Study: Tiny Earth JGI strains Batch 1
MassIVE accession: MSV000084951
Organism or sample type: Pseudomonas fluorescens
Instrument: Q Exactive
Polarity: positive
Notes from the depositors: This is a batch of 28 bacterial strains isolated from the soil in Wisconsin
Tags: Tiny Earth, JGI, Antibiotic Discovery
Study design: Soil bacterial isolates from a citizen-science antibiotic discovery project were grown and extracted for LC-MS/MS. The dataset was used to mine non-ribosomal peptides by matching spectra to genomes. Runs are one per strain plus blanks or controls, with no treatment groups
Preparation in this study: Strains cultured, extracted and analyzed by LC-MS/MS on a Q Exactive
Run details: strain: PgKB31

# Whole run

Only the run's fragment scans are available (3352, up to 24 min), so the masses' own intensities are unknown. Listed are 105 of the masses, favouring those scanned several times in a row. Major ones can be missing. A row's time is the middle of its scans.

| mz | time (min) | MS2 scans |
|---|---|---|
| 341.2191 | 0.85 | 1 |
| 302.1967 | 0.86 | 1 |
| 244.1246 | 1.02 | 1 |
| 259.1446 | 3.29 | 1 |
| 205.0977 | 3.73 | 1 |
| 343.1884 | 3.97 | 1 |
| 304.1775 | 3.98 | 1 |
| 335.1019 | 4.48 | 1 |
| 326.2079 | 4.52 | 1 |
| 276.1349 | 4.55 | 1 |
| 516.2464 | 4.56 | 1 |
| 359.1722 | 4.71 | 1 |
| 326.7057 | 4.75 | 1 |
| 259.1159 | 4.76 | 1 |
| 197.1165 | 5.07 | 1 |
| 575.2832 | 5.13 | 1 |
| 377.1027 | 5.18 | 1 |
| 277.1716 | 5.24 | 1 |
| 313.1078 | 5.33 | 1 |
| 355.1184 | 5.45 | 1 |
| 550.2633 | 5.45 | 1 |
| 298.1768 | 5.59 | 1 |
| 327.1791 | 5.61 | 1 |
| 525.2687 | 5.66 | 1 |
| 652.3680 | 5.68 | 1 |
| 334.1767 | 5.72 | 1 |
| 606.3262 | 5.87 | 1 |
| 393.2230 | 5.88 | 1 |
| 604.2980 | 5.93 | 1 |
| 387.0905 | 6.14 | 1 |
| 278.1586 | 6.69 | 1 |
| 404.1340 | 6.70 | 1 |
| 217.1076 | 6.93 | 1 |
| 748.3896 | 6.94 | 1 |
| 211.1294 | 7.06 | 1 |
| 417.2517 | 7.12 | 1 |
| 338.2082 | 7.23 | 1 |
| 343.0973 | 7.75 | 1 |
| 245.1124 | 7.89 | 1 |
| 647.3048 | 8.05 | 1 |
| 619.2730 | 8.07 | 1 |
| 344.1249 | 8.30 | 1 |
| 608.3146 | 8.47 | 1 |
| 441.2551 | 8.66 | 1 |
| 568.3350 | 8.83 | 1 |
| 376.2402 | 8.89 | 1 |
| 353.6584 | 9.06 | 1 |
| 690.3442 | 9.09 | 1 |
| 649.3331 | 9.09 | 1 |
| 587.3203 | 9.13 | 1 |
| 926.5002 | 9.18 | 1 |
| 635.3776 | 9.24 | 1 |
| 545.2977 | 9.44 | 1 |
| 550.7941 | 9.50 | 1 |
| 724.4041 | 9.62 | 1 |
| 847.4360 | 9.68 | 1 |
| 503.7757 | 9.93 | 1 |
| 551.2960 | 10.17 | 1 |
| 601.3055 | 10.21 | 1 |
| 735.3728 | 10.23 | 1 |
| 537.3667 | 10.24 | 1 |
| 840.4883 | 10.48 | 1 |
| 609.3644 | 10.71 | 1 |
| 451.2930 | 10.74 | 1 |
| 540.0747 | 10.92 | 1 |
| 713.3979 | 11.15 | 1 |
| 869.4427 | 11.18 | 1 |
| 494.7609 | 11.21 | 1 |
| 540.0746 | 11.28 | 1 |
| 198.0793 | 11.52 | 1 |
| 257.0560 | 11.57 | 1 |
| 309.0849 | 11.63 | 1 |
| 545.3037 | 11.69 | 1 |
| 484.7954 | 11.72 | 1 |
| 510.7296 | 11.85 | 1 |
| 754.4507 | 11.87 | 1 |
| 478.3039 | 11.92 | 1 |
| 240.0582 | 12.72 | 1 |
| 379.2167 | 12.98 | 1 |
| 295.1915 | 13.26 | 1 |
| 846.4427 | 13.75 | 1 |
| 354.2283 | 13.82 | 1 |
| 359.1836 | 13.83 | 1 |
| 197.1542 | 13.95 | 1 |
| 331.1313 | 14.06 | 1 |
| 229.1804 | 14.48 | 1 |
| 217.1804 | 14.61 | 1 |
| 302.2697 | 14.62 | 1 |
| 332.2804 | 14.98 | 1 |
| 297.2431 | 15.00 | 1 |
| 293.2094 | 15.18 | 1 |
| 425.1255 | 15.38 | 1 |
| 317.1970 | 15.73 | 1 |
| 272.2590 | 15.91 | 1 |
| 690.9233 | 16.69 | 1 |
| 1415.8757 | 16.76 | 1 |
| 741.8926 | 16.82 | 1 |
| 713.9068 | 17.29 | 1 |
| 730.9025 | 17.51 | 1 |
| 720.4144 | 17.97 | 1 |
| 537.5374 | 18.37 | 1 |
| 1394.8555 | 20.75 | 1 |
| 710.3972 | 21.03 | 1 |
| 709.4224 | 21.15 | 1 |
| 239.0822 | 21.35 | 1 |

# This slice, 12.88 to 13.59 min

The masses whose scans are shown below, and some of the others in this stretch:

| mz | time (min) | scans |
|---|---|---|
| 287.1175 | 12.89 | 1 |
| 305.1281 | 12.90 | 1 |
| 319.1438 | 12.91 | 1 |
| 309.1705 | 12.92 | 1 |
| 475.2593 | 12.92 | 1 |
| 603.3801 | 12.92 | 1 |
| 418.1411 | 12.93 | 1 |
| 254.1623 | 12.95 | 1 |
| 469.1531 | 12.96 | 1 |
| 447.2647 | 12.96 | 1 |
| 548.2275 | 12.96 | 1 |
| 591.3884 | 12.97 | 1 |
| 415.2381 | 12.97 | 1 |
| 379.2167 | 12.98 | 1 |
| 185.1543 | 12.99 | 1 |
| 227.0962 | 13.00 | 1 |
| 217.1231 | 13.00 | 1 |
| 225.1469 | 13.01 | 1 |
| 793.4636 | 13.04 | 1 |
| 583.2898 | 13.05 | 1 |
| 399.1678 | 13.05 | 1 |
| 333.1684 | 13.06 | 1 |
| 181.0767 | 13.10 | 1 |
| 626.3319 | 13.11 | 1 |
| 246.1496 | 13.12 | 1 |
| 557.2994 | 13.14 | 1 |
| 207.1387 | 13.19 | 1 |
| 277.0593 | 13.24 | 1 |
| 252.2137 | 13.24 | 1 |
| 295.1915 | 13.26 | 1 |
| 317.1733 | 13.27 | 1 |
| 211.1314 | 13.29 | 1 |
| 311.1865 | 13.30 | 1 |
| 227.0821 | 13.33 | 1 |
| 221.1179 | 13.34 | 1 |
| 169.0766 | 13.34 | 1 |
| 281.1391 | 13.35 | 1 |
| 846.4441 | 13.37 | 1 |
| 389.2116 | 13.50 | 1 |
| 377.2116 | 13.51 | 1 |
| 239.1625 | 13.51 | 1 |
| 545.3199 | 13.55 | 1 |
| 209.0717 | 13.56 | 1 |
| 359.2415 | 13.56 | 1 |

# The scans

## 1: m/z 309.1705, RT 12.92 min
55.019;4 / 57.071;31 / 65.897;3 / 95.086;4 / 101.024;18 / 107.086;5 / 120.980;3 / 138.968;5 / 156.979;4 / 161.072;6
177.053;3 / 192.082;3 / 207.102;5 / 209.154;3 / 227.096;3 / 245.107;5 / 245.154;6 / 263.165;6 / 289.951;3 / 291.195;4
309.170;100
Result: Ion C17H25O5+, likely [M+H]+ of C17H24O5; structure open. (p = 0.76).
Annotated peaks: 309.170 C17H25O5+ precursor; 263.165 C16H23O3+; 245.154 C16H21O2+; 209.154 C13H21O2+; 207.102 C12H15O3+; 107.086 C8H11+; 101.024 C4H5O3+; 95.086 C7H11+; 57.071 C4H9+; 55.019 C3H3O+
Ranked candidates for C17H24O5 [M+H]+: CC(C)(C)C(=O)OCC1OC2OCC3=CCC4COC1C4C32 35%; CC(C)(C)C(=O)OCC1OC2OCC3C=CC4COC1C4C32 7%; CC(C)COC(=O)CCC(=O)Oc1ccccc1OC(C)C 5%; something else 53%

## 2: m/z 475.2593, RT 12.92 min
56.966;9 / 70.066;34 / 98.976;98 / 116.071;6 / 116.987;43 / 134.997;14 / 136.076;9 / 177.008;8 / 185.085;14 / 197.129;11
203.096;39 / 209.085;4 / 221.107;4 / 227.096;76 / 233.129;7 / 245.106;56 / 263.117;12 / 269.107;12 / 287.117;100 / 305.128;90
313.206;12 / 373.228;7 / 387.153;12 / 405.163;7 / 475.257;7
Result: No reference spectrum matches. No confident formula. Precursor loses C6H10O5 to 313.206. Low-mass fragments fit 136.076 C8H10NO+, 116.071 C5H10NO2+.

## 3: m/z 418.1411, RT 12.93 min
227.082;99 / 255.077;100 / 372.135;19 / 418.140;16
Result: Ion C23H20N3O5+, likely [M+H]+ of C23H19N3O5; structure open. (p = 0.99). Class: Carboxylic acids and derivatives.
Annotated peaks: 418.140 C23H20N3O5+ precursor; 372.135 C22H18N3O3+; 255.077 C14H11N2O3+; 227.082 C13H11N2O2+
Ranked candidates for C23H19N3O5 [M+H]+: CC(=O)c1nc(C(=O)NC(Cc2ccc(O)cc2)C(=O)O)cc2c1[nH]c1ccccc12 (in silico) 20%; something else 80%

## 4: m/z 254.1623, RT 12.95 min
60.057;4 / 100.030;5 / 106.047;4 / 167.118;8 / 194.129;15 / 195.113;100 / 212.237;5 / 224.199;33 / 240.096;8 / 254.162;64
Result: Tentatively Verpacamide A, NC(N)=NCCCC1NC(=O)C2CCCN2C1=O or a related isomer (C11H19N5O2, [M+H]+). (p = 0.56). Class: Carboxylic acids and derivatives.
Annotated peaks: 254.162 C11H20N5O2+ precursor; 195.113 C10H15N2O2+; 194.129 C10H16N3O+; 167.118 C9H15N2O+

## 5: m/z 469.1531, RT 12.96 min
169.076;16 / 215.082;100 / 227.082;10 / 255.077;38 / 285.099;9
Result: Ion C26H21N4O5+, likely [M+H]+ of C26H20N4O5; structure open. (p = 0.78).
Annotated peaks: 285.099 C14H13N4O3+; 255.077 C14H11N2O3+; 227.082 C13H11N2O2+; 215.082 C12H11N2O2+; 169.076 C11H9N2+

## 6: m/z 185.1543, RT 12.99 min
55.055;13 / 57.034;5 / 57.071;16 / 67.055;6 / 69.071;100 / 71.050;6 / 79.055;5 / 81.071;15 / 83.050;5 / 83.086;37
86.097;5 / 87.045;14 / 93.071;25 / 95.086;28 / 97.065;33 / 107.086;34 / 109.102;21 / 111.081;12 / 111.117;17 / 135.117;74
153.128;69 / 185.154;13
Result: Ion C11H21O2+, likely [M+H]+ of C11H20O2; structure open. (p = 0.86).
Annotated peaks: 185.154 C11H21O2+ precursor; 153.128 C10H17O+; 135.117 C10H15+; 111.117 C8H15+; 111.081 C7H11O+; 109.102 C8H13+; 107.086 C8H11+; 97.065 C6H9O+; 95.086 C7H11+; 93.071 C7H9+; 87.045 C4H7O2+; 83.086 C6H11+; 83.050 C5H7O+; 81.071 C6H9+; 79.055 C6H7+; 71.050 C4H7O+; 69.071 C5H9+; 67.055 C5H7+; 57.071 C4H9+; 57.034 C3H5O+; 55.055 C4H7+

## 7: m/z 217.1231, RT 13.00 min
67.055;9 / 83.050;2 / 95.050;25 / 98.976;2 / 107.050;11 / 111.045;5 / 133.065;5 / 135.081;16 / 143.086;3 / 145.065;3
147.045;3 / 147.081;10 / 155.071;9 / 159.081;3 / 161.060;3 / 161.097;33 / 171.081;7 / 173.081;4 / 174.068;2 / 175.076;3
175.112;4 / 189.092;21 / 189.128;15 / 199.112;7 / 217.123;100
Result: Composition C14H17O2+; not identified further. May be an in-source fragment. (p = 0.99).
Annotated peaks: 217.123 C14H17O2+ precursor; 199.112 C14H15O+; 189.128 C13H17O+; 189.092 C12H13O2+; 175.112 C12H15O+; 175.076 C11H11O2+; 171.081 C12H11O+; 161.097 C11H13O+; 161.060 C10H9O2+; 159.081 C11H11O+; 147.081 C10H11O+; 147.045 C9H7O2+; 145.065 C10H9O+; 143.086 C11H11+; 135.081 C9H11O+; 133.065 C9H9O+; 111.045 C6H7O2+; 107.050 C7H7O+; 95.050 C6H7O+; 83.050 C5H7O+; 67.055 C5H7+

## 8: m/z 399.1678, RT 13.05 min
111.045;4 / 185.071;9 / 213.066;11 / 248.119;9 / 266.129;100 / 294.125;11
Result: Ion C20H23N4O5+, likely [M+H]+ of C20H22N4O5; structure open. (p = 0.99).
Annotated peaks: 294.125 C17H16N3O2+; 266.129 C16H16N3O+; 248.119 C16H14N3+; 213.066 C12H9N2O2+; 185.071 C11H9N2O+; 111.045 C6H7O2+
Ranked candidates for C20H22N4O5 [M+H]+: CC(C)C(NC(=O)c1cc2c(cn1)[nH]c1ccccc12)C(=O)NC(CO)C(=O)O (in silico) 21%; something else 79%

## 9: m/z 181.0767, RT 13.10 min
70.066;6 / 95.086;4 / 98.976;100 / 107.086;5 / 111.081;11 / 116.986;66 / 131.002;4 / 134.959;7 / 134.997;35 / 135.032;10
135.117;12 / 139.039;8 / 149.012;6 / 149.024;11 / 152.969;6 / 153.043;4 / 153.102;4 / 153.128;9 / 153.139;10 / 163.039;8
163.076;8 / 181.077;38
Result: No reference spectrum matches. No confident formula.

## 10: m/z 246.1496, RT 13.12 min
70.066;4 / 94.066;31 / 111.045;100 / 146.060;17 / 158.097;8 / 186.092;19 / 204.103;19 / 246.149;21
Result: Ion C15H20NO2+, likely [M+H]+ of C15H19NO2; structure open. (p = 0.82).
Annotated peaks: 246.149 C15H20NO2+ precursor; 204.103 C12H14NO2+; 186.092 C12H12NO+; 158.097 C11H12N+; 146.060 C9H8NO+; 111.045 C6H7O2+; 94.066 C6H8N+; 70.066 C4H8N+

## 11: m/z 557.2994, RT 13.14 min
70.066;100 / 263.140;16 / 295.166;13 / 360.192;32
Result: Ion C29H41N4O7+, likely [M+H]+ of C29H40N4O7; structure open. (p = 0.97). Class: Polypeptides.
Annotated peaks: 360.192 C19H26N3O4+; 295.166 C15H23N2O4+; 263.140 C14H19N2O3+; 70.066 C4H8N+

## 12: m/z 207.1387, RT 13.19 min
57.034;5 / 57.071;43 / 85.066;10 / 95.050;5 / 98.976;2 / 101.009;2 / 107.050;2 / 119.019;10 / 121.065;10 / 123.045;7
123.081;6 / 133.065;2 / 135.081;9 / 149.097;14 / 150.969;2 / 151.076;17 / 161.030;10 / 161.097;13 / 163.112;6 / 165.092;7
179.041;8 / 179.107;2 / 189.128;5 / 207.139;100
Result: Ion C13H19O2+, likely [M+H]+ of C13H18O2; structure open. (p = 0.90).
Annotated peaks: 207.139 C13H19O2+ precursor; 189.128 C13H17O+; 179.107 C11H15O2+; 165.092 C10H13O2+; 163.112 C11H15O+; 161.097 C11H13O+; 151.076 C9H11O2+; 149.097 C10H13O+; 135.081 C9H11O+; 133.065 C9H9O+; 123.081 C8H11O+; 123.045 C7H7O2+; 121.065 C8H9O+; 107.050 C7H7O+; 95.050 C6H7O+; 85.066 C5H9O+; 57.071 C4H9+; 57.034 C3H5O+

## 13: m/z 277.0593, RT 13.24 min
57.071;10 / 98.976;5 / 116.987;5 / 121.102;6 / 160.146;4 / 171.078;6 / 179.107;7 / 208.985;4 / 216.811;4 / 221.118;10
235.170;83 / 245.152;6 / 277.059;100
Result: Composition C14H10N2NaO3+; not identified further. Another ion of the same compound would help confirm this.

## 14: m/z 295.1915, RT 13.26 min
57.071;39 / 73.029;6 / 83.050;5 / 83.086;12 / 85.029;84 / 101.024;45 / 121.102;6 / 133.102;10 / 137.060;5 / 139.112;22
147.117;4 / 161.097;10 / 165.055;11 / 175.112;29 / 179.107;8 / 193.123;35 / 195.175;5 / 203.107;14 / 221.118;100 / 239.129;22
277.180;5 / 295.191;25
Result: Ion C17H27O4+, likely [M+H]+ of C17H26O4; structure open. (p = 0.88).
Annotated peaks: 295.191 C17H27O4+ precursor; 277.180 C17H25O3+; 239.129 C13H19O4+; 221.118 C13H17O3+; 195.175 C13H23O+; 193.123 C12H17O2+; 179.107 C11H15O2+; 175.112 C12H15O+; 165.055 C9H9O3+; 161.097 C11H13O+; 147.117 C11H15+; 139.112 C9H15O+; 137.060 C8H9O2+; 133.102 C10H13+; 121.102 C9H13+; 101.024 C4H5O3+; 85.029 C4H5O2+; 83.086 C6H11+; 83.050 C5H7O+; 73.029 C3H5O2+; 57.071 C4H9+

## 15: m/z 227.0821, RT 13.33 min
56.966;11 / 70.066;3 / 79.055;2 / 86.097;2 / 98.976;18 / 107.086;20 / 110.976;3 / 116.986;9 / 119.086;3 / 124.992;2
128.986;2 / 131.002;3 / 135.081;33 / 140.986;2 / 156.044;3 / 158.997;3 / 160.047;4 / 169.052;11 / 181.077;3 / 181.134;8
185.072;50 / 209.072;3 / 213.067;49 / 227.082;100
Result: Tentatively COC(=O)c1nccc2c1[nH]c1ccccc12 or a related isomer (C13H10N2O2, [M+H]+). (p = 0.55).
Annotated peaks: 227.082 C13H11N2O2+ precursor; 213.067 C12H9N2O2+; 209.072 C13H9N2O+; 185.072 C11H9N2O+; 181.077 C12H9N2+; 169.052 C11H7NO+•; 156.044 C10H6NO+; 79.055 C6H7+

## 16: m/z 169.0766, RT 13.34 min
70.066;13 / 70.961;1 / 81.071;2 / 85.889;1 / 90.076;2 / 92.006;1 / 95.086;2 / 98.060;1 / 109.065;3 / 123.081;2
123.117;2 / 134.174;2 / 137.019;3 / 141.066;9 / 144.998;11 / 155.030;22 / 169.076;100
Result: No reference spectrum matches. No confident formula. Low-mass fragments fit 95.086 C7H11+.

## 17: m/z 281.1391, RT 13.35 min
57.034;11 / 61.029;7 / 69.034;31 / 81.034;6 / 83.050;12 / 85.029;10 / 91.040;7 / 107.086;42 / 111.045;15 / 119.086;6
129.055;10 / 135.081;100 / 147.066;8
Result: Composition C15H21O5+; not identified further. (p = 1.00).
Annotated peaks: 147.066 C6H11O4+; 135.081 C9H11O+; 129.055 C6H9O3+; 119.086 C9H11+; 111.045 C6H7O2+; 107.086 C8H11+; 91.040 C3H7O3+; 85.029 C4H5O2+; 83.050 C5H7O+; 81.034 C5H5O+; 69.034 C4H5O+; 61.029 C2H5O2+; 57.034 C3H5O+
Ranked candidates for C15H22O6 [M+H-H2O]+: Cc1ccc(C2OC(CO)C(O)C(C(O)CO)O2)cc1C 27%; Cc1ccc(C2OCC(O)C(C(O)C(O)CO)O2)cc1C 9%; Cc1ccc(C2OCC(O)C(C(O)C(O)CO)O2)c(C)c1 7%; something else 57%

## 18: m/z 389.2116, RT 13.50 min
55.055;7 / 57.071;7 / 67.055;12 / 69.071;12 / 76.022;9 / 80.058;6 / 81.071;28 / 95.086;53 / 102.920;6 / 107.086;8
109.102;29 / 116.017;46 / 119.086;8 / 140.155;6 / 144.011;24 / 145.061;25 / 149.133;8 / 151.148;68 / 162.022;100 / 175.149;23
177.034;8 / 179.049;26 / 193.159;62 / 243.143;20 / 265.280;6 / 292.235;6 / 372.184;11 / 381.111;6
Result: Ion C18H33N2O5S+, likely [M+H]+ of C18H32N2O5S; structure open. (p = 0.81). Class: Carboxylic acids and derivatives.
Annotated peaks: 372.184 C18H30NO5S+; 243.143 C13H23O2S+; 193.159 C13H21O+; 179.049 C5H11N2O3S+; 175.149 C13H19+; 162.022 C5H8NO3S+; 151.148 C11H19+; 149.133 C11H17+; 145.061 C5H9N2O3+; 144.011 C5H6NO2S+; 119.086 C9H11+; 116.017 C4H6NOS+; 109.102 C8H13+; 107.086 C8H11+; 95.086 C7H11+; 81.071 C6H9+; 76.022 C2H6NS+; 69.071 C5H9+; 67.055 C5H7+; 57.071 C4H9+; 55.055 C4H7+

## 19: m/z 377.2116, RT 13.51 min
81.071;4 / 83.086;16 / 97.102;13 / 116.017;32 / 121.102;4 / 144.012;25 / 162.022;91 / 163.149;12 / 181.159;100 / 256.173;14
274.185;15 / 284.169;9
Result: Ion C17H33N2O5S+, likely [M+H]+ of C17H32N2O5S; structure open. (p = 0.94). Class: Carboxylic acids and derivatives.
Annotated peaks: 284.169 C15H26NO2S+; 274.185 C14H28NO2S+; 256.173 C14H26NOS+; 181.159 C12H21O+; 163.149 C12H19+; 162.022 C5H8NO3S+; 144.012 C5H6NO2S+; 121.102 C9H13+; 116.017 C4H6NOS+; 97.102 C7H13+; 83.086 C6H11+; 81.071 C6H9+
Ranked candidates for C17H32N2O5S [M+H]+: CCCCCCCCCC(O)CC(=O)NC(CS)C(=O)NCC(=O)O (in silico) 10%; something else 90%

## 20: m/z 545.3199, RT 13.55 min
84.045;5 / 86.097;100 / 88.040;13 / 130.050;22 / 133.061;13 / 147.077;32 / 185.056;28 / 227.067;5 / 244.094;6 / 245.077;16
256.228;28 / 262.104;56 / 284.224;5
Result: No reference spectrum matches. No confident formula. Low-mass fragments fit 147.077 C5H11N2O3+, 130.050 C5H8NO3+, 86.097 C5H12N+.

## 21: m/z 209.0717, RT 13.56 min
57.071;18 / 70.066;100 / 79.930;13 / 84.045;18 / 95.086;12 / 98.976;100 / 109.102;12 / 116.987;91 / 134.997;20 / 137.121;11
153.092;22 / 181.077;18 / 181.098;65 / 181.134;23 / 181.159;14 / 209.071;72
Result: Likely calcium adduct ion: CaC7H13N4O+. (p = 0.56)

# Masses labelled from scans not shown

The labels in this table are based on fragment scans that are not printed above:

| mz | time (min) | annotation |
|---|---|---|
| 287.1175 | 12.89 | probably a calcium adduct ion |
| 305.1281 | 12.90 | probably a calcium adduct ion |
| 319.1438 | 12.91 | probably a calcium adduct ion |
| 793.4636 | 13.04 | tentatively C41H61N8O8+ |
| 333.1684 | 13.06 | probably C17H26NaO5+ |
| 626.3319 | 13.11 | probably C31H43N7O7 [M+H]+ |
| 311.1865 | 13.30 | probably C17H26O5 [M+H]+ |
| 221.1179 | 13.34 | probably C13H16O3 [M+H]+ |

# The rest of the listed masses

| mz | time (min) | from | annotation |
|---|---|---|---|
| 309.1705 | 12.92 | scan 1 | probably C17H24O5 [M+H]+ |
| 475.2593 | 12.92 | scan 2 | no label |
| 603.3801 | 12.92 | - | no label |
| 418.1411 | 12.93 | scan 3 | probably C23H19N3O5 [M+H]+ |
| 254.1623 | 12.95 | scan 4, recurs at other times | tentatively Verpacamide A or an isomer, C11H19N5O2 [M+H]+ (perhaps background, or a peak's tail) |
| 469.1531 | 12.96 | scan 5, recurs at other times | probably C26H20N4O5 [M+H]+ (perhaps background, or a peak's tail) |
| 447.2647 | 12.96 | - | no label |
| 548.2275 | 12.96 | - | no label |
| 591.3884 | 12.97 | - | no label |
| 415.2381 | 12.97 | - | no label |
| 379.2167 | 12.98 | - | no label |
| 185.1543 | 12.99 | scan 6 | probably C11H20O2 [M+H]+ |
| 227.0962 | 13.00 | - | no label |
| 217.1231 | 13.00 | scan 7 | C14H17O2+ |
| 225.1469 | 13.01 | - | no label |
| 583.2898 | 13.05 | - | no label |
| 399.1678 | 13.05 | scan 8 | probably C20H22N4O5 [M+H]+ |
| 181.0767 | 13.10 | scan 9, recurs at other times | no label (perhaps background, or a peak's tail) |
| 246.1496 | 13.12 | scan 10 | probably C15H19NO2 [M+H]+ |
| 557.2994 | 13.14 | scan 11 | probably C29H40N4O7 [M+H]+ |
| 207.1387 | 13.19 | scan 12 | probably C13H18O2 [M+H]+ |
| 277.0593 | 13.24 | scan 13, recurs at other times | probably C14H10N2NaO3+ (perhaps background, or a peak's tail) |
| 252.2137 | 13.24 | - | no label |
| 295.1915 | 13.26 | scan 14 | probably C17H26O4 [M+H]+ |
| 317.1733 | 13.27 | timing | probably [M+Na]+ of the molecule that gives 295.1915 (C17H26O4) |
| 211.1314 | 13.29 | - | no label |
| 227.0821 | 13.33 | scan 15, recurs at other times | tentatively COC(=O)c1nccc2c1[nH]c1ccccc12 or an isomer, C13H10N2O2 [M+H]+ (perhaps background, or a peak's tail) |
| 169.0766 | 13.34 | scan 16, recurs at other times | no label (perhaps background, or a peak's tail) |
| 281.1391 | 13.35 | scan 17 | C15H21O5+ |
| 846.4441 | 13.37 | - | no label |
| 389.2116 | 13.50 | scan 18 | probably C18H32N2O5S [M+H]+ |
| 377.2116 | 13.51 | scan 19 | probably C17H32N2O5S [M+H]+ |
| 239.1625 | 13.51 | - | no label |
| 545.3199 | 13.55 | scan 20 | no label |
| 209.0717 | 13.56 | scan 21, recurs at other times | probably a calcium adduct ion (perhaps background, or a peak's tail) |
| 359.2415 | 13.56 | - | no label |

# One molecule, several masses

- At 13.26 min, 2 masses probably come from one molecule, C17H26O4: 295.1915 [M+H]+ and 317.1733 [M+Na]+.